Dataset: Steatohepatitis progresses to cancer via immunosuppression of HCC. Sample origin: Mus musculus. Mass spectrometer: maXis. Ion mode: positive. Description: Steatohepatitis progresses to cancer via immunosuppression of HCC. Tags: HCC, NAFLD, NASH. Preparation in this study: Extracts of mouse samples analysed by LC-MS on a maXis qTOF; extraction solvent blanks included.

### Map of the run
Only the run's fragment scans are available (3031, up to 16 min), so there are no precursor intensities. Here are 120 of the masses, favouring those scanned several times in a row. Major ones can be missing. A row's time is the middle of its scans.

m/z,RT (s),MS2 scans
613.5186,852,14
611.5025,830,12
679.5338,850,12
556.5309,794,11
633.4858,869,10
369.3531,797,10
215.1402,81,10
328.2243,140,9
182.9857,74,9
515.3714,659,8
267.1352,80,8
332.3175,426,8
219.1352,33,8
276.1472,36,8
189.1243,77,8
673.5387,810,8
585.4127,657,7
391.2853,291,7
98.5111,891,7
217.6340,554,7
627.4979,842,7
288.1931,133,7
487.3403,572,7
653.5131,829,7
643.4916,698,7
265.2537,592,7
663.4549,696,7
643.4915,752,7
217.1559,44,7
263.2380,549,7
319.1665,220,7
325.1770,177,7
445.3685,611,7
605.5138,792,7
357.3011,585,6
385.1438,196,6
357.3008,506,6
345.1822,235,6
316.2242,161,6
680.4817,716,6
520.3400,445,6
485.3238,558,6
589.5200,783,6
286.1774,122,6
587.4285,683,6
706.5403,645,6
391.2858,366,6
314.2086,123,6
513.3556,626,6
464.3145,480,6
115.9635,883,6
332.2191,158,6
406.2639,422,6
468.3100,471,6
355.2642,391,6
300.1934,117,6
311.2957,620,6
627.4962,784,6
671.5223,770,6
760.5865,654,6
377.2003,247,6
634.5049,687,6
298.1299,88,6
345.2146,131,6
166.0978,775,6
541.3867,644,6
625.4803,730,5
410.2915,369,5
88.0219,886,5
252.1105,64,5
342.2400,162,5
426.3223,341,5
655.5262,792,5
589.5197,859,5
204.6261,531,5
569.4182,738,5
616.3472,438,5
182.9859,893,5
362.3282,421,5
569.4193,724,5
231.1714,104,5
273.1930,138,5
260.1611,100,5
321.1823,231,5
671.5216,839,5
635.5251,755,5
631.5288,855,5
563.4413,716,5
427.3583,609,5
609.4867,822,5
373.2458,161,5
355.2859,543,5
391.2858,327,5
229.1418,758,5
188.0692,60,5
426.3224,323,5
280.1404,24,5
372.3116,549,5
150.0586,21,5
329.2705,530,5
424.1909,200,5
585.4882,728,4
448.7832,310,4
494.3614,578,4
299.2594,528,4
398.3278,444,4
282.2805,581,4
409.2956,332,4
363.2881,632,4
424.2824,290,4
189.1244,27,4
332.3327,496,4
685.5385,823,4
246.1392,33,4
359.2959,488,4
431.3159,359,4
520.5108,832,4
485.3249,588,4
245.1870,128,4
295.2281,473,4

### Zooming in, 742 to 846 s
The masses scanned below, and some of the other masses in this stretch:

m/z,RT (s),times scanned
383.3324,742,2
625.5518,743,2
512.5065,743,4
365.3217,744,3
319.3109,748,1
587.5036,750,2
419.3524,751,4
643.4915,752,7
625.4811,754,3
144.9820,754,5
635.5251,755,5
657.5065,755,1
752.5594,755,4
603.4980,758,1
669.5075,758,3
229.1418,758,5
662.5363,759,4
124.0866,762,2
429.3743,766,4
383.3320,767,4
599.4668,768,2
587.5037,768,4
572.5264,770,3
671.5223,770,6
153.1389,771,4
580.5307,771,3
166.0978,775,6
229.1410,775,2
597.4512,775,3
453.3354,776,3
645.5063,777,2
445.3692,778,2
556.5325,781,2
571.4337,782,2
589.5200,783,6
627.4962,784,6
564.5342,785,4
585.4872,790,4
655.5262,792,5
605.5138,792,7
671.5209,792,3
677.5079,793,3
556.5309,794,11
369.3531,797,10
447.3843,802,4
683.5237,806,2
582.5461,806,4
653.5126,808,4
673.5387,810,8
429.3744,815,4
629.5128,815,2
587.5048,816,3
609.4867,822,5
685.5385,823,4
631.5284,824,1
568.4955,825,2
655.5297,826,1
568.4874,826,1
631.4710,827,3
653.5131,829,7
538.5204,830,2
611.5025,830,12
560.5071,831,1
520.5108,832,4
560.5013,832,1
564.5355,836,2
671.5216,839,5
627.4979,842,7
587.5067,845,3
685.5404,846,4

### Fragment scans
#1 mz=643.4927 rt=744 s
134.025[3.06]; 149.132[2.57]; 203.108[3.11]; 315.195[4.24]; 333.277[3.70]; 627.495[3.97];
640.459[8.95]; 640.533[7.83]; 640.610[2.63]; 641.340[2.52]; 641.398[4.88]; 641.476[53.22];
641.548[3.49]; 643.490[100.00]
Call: Tentative composition C38H68NaO6+.

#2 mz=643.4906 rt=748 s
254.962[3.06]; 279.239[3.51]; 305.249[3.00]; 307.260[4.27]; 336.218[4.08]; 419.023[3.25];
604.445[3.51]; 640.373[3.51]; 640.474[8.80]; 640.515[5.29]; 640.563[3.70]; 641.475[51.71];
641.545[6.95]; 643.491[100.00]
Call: Tentative composition C38H68NaO6+. This scan alone may not settle the call.

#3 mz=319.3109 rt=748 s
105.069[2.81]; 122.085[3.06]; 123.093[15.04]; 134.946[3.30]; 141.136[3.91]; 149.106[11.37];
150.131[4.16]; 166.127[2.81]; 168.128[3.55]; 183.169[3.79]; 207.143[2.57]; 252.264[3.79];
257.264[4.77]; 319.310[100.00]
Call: Tentative composition C21H39N2+. This scan alone may not settle the call.

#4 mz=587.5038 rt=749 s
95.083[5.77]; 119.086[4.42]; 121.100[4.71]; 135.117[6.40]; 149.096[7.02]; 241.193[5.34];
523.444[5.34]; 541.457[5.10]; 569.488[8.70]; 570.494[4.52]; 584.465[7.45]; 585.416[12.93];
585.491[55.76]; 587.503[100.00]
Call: Tentative composition C38H67O4+.

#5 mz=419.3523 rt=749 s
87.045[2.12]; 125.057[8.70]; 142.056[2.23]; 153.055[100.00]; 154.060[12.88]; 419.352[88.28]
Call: Tentative composition C27H47O3+. This scan alone may not settle the call.
Fragment ions:
- 153.055 = C8H9O3+
- 419.352 = precursor

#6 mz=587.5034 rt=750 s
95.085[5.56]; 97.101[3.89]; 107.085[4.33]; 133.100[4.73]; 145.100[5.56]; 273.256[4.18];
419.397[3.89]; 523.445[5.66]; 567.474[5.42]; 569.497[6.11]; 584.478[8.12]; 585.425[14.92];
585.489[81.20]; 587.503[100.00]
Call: Tentative composition C38H67O4+.

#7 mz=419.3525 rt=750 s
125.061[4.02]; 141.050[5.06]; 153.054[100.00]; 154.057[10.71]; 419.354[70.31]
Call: Tentative composition C27H47O3+. This scan alone may not settle the call.
Fragment ions:
- 125.061 = C7H9O2+
- 153.054 = C8H9O3+
- 419.354 = precursor

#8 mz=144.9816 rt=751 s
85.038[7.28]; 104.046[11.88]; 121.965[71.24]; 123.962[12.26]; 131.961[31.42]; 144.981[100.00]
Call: Reads as inorganic or metal-containing ion. This scan alone may not settle the call.

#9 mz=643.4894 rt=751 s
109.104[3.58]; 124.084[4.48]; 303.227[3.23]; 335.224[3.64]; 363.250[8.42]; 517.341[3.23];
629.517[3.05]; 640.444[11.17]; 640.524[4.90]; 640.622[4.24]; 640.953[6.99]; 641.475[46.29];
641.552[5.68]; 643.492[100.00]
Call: Tentative composition C38H68NaO6+. This scan alone may not settle the call.

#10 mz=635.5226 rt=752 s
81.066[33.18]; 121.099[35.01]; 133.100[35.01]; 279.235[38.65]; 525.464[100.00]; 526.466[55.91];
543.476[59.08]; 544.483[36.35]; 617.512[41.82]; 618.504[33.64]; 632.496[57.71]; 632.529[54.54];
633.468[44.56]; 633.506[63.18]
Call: Tentative composition C39H71O6+. This scan alone may not settle the call.

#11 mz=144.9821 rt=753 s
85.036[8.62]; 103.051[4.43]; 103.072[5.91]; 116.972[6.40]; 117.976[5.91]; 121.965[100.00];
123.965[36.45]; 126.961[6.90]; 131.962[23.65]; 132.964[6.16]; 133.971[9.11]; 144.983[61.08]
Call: Reads as inorganic or metal-containing ion.

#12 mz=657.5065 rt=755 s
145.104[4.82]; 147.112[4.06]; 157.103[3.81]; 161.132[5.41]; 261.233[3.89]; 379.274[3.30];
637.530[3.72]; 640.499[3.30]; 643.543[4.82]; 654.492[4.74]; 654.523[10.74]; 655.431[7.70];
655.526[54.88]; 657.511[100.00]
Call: Tentative composition C39H70NaO6+. This scan alone may not settle the call.

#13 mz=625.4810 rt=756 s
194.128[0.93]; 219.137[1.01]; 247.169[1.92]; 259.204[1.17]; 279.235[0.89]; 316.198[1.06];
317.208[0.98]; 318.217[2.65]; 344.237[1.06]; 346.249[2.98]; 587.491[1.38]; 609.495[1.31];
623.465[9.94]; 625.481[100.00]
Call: Tentative composition C40H65O5+. This scan alone may not settle the call.

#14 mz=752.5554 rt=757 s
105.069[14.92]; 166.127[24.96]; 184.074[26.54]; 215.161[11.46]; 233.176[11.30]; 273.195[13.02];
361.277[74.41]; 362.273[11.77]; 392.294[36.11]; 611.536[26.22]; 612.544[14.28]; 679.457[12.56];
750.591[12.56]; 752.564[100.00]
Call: Precursor loses C2H8NO4P to 611.536.

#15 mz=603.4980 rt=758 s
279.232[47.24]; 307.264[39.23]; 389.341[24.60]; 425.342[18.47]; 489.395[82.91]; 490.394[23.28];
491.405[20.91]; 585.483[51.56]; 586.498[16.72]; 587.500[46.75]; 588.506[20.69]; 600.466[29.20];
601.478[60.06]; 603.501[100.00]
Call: Composition C38H67O5+; not identified further. This scan alone may not settle the call.

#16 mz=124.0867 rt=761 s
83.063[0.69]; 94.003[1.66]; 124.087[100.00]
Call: Composition C6H10N3+; not identified further. This scan alone may not settle the call.

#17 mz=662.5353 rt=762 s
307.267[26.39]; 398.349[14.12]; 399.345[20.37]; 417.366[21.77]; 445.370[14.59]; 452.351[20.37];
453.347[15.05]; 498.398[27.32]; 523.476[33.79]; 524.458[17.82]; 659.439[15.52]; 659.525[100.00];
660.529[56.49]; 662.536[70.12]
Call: Tentative composition C40H72NO6+. This scan alone may not settle the call.

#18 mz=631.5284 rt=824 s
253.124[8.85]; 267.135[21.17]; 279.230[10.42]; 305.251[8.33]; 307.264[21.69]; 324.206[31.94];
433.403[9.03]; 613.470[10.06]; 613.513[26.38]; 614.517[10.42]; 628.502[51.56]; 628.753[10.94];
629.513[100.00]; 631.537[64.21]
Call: Tentative composition C40H71O5+. This scan alone may not settle the call.

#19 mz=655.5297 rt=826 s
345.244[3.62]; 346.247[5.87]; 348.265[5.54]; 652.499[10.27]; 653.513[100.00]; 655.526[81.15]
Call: Tentative composition C42H71O5+. This scan alone may not settle the call.

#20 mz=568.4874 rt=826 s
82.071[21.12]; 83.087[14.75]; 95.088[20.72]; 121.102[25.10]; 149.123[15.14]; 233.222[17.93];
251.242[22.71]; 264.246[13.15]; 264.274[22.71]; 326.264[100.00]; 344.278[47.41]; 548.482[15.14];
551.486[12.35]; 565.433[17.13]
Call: Precursor loses HF to 548.482. Fragments with one fitting formula: 121.102 C9H13+.

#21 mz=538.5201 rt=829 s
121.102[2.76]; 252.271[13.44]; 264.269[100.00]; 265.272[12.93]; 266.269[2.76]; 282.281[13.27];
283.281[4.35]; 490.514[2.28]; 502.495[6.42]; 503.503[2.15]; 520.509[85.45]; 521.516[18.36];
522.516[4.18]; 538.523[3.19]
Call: Level 3: Cer 18:1;O2/16:0 | C34H67NO3 | [M+H]+. Double-bond positions are not determined.
Fragment ions:
- 264.269 = C18H34N+
- 282.281 = C18H36NO+
- 520.509 = C34H66NO2+
- 538.523 = precursor

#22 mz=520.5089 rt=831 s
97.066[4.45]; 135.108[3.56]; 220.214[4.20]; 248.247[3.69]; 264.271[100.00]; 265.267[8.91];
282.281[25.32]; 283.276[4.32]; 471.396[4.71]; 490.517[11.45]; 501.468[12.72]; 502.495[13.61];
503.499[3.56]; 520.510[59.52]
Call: Appears at about the same time as scan 21, and together they fit one molecule, C34H67NO3, as [M+H]+ there and [M+H-H2O]+ here. That would make the ion C34H66NO2+.

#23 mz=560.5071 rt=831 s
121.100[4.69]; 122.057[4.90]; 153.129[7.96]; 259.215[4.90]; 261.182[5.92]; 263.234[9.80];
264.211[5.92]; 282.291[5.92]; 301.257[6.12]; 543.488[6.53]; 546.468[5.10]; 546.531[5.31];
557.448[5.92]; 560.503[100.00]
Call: Tentative composition C36H66NO3+. This scan alone may not settle the call.

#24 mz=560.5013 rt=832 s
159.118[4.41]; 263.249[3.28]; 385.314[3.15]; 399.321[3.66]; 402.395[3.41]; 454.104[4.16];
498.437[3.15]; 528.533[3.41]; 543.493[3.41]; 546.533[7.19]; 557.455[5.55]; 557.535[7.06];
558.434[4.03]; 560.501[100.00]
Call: Appears at about the same time as scan 21, and together they fit one molecule, C34H67NO3, as [M+H]+ there and [M+Na]+ here. So this ion is probably C34H67NNaO3+.

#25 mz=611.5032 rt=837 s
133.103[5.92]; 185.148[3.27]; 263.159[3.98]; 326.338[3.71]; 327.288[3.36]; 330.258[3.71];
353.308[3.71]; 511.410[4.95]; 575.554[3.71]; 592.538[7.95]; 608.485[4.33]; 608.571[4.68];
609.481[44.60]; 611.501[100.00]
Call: Tentative composition C38H68NaO4+. Another ion of the same compound would help confirm this.

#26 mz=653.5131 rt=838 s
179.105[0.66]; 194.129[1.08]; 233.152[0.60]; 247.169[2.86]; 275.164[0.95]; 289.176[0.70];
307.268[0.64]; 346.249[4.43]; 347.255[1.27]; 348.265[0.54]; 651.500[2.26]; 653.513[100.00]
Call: Tentative composition C40H70NaO5+. Another ion of the same compound would help confirm this.
Fragment ions:
- 179.105 = C9H16NaO2+
- 233.152 = C13H22NaO2+
- 247.169 = C16H23O2+
- 275.164 = C17H23O3+
- 653.513 = precursor

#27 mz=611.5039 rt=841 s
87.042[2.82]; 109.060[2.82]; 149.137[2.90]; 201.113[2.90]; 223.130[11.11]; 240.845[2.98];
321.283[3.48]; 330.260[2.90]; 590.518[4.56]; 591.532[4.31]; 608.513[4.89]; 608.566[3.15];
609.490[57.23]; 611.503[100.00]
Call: Tentative composition C40H67O4+.

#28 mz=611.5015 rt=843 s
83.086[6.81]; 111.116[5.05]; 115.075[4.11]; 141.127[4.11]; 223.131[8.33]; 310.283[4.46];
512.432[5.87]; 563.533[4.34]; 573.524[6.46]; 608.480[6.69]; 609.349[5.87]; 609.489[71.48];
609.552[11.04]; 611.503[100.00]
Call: Fragments with one fitting formula: 111.116 C8H15+, 83.086 C6H11+.

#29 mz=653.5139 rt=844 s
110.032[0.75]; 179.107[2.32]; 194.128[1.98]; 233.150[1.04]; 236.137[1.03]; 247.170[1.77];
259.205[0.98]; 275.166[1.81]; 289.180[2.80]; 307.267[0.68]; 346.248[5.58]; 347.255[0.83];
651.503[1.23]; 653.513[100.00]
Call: Tentative composition C40H70NaO5+. Another ion of the same compound would help confirm this.
Fragment ions:
- 179.107 = C11H15O2+
- 233.150 = C13H22NaO2+
- 247.170 = C16H23O2+
- 275.166 = C17H23O3+
- 289.180 = C18H25O3+
- 347.255 = C20H36NaO3+
- 653.513 = precursor

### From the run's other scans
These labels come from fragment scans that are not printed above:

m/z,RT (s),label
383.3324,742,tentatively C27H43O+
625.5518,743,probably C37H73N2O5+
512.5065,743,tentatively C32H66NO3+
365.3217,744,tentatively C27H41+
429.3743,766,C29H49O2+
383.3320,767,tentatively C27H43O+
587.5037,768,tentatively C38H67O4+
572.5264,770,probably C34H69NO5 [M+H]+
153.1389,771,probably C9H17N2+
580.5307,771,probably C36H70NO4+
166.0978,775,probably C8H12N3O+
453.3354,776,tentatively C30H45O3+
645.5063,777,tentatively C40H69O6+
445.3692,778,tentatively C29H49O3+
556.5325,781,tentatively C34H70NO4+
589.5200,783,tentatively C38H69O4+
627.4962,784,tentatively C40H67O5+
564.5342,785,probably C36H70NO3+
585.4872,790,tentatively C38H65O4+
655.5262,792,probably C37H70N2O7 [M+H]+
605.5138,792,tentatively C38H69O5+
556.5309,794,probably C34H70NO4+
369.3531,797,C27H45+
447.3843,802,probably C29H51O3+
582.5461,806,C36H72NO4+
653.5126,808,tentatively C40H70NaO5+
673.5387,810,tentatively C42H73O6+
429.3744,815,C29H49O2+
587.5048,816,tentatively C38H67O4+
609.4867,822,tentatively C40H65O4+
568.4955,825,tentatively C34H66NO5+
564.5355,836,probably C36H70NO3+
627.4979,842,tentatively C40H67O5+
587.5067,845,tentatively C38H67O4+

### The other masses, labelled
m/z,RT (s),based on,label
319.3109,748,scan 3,tentatively C21H39N2+
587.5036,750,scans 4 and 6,tentatively C38H67O4+
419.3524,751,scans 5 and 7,tentatively C27H47O3+
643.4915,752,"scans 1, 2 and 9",tentatively C38H68NaO6+
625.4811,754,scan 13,tentatively C40H65O5+
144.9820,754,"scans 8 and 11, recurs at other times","probably an inorganic or metal-containing ion (perhaps background, or a peak's tail)"
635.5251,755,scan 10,tentatively C39H71O6+
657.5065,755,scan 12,tentatively C39H70NaO6+
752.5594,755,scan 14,unknown
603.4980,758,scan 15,probably C38H67O5+
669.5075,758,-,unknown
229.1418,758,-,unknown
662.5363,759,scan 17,tentatively C40H72NO6+
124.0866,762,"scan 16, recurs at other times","probably C6H10N3+ (perhaps background, or a peak's tail)"
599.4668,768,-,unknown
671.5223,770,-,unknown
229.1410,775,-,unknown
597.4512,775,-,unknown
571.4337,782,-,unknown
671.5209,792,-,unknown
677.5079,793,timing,probably [M+Na]+ of the molecule that gives 655.5262 (C37H70N2O7)
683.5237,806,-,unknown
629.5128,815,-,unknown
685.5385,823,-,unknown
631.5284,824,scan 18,tentatively C40H71O5+
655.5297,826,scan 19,tentatively C42H71O5+
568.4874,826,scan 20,unknown
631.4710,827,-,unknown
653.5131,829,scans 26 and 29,tentatively C40H70NaO5+
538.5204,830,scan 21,"Cer 18:1;O2/16:0, C34H67NO3 [M+H]+"
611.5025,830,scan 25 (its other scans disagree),tentatively C38H68NaO4+
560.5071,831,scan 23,tentatively C36H66NO3+
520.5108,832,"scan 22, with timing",probably [M+H-H2O]+ of the molecule that gives 538.5204 (Cer 18:1;O2/16:0)
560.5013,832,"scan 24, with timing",probably [M+Na]+ of the molecule that gives 538.5204 (Cer 18:1;O2/16:0)
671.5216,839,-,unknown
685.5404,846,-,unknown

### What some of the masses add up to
- At 792 s, 2 masses probably come from one molecule, C37H70N2O7: 655.5262 [M+H]+ and 677.5079 [M+Na]+.
- At 830 s, 3 masses probably come from one molecule, Cer 18:1;O2/16:0 (C34H67NO3): 538.5204 [M+H]+, 560.5013 [M+Na]+ and 520.5108 [M+H-H2O]+.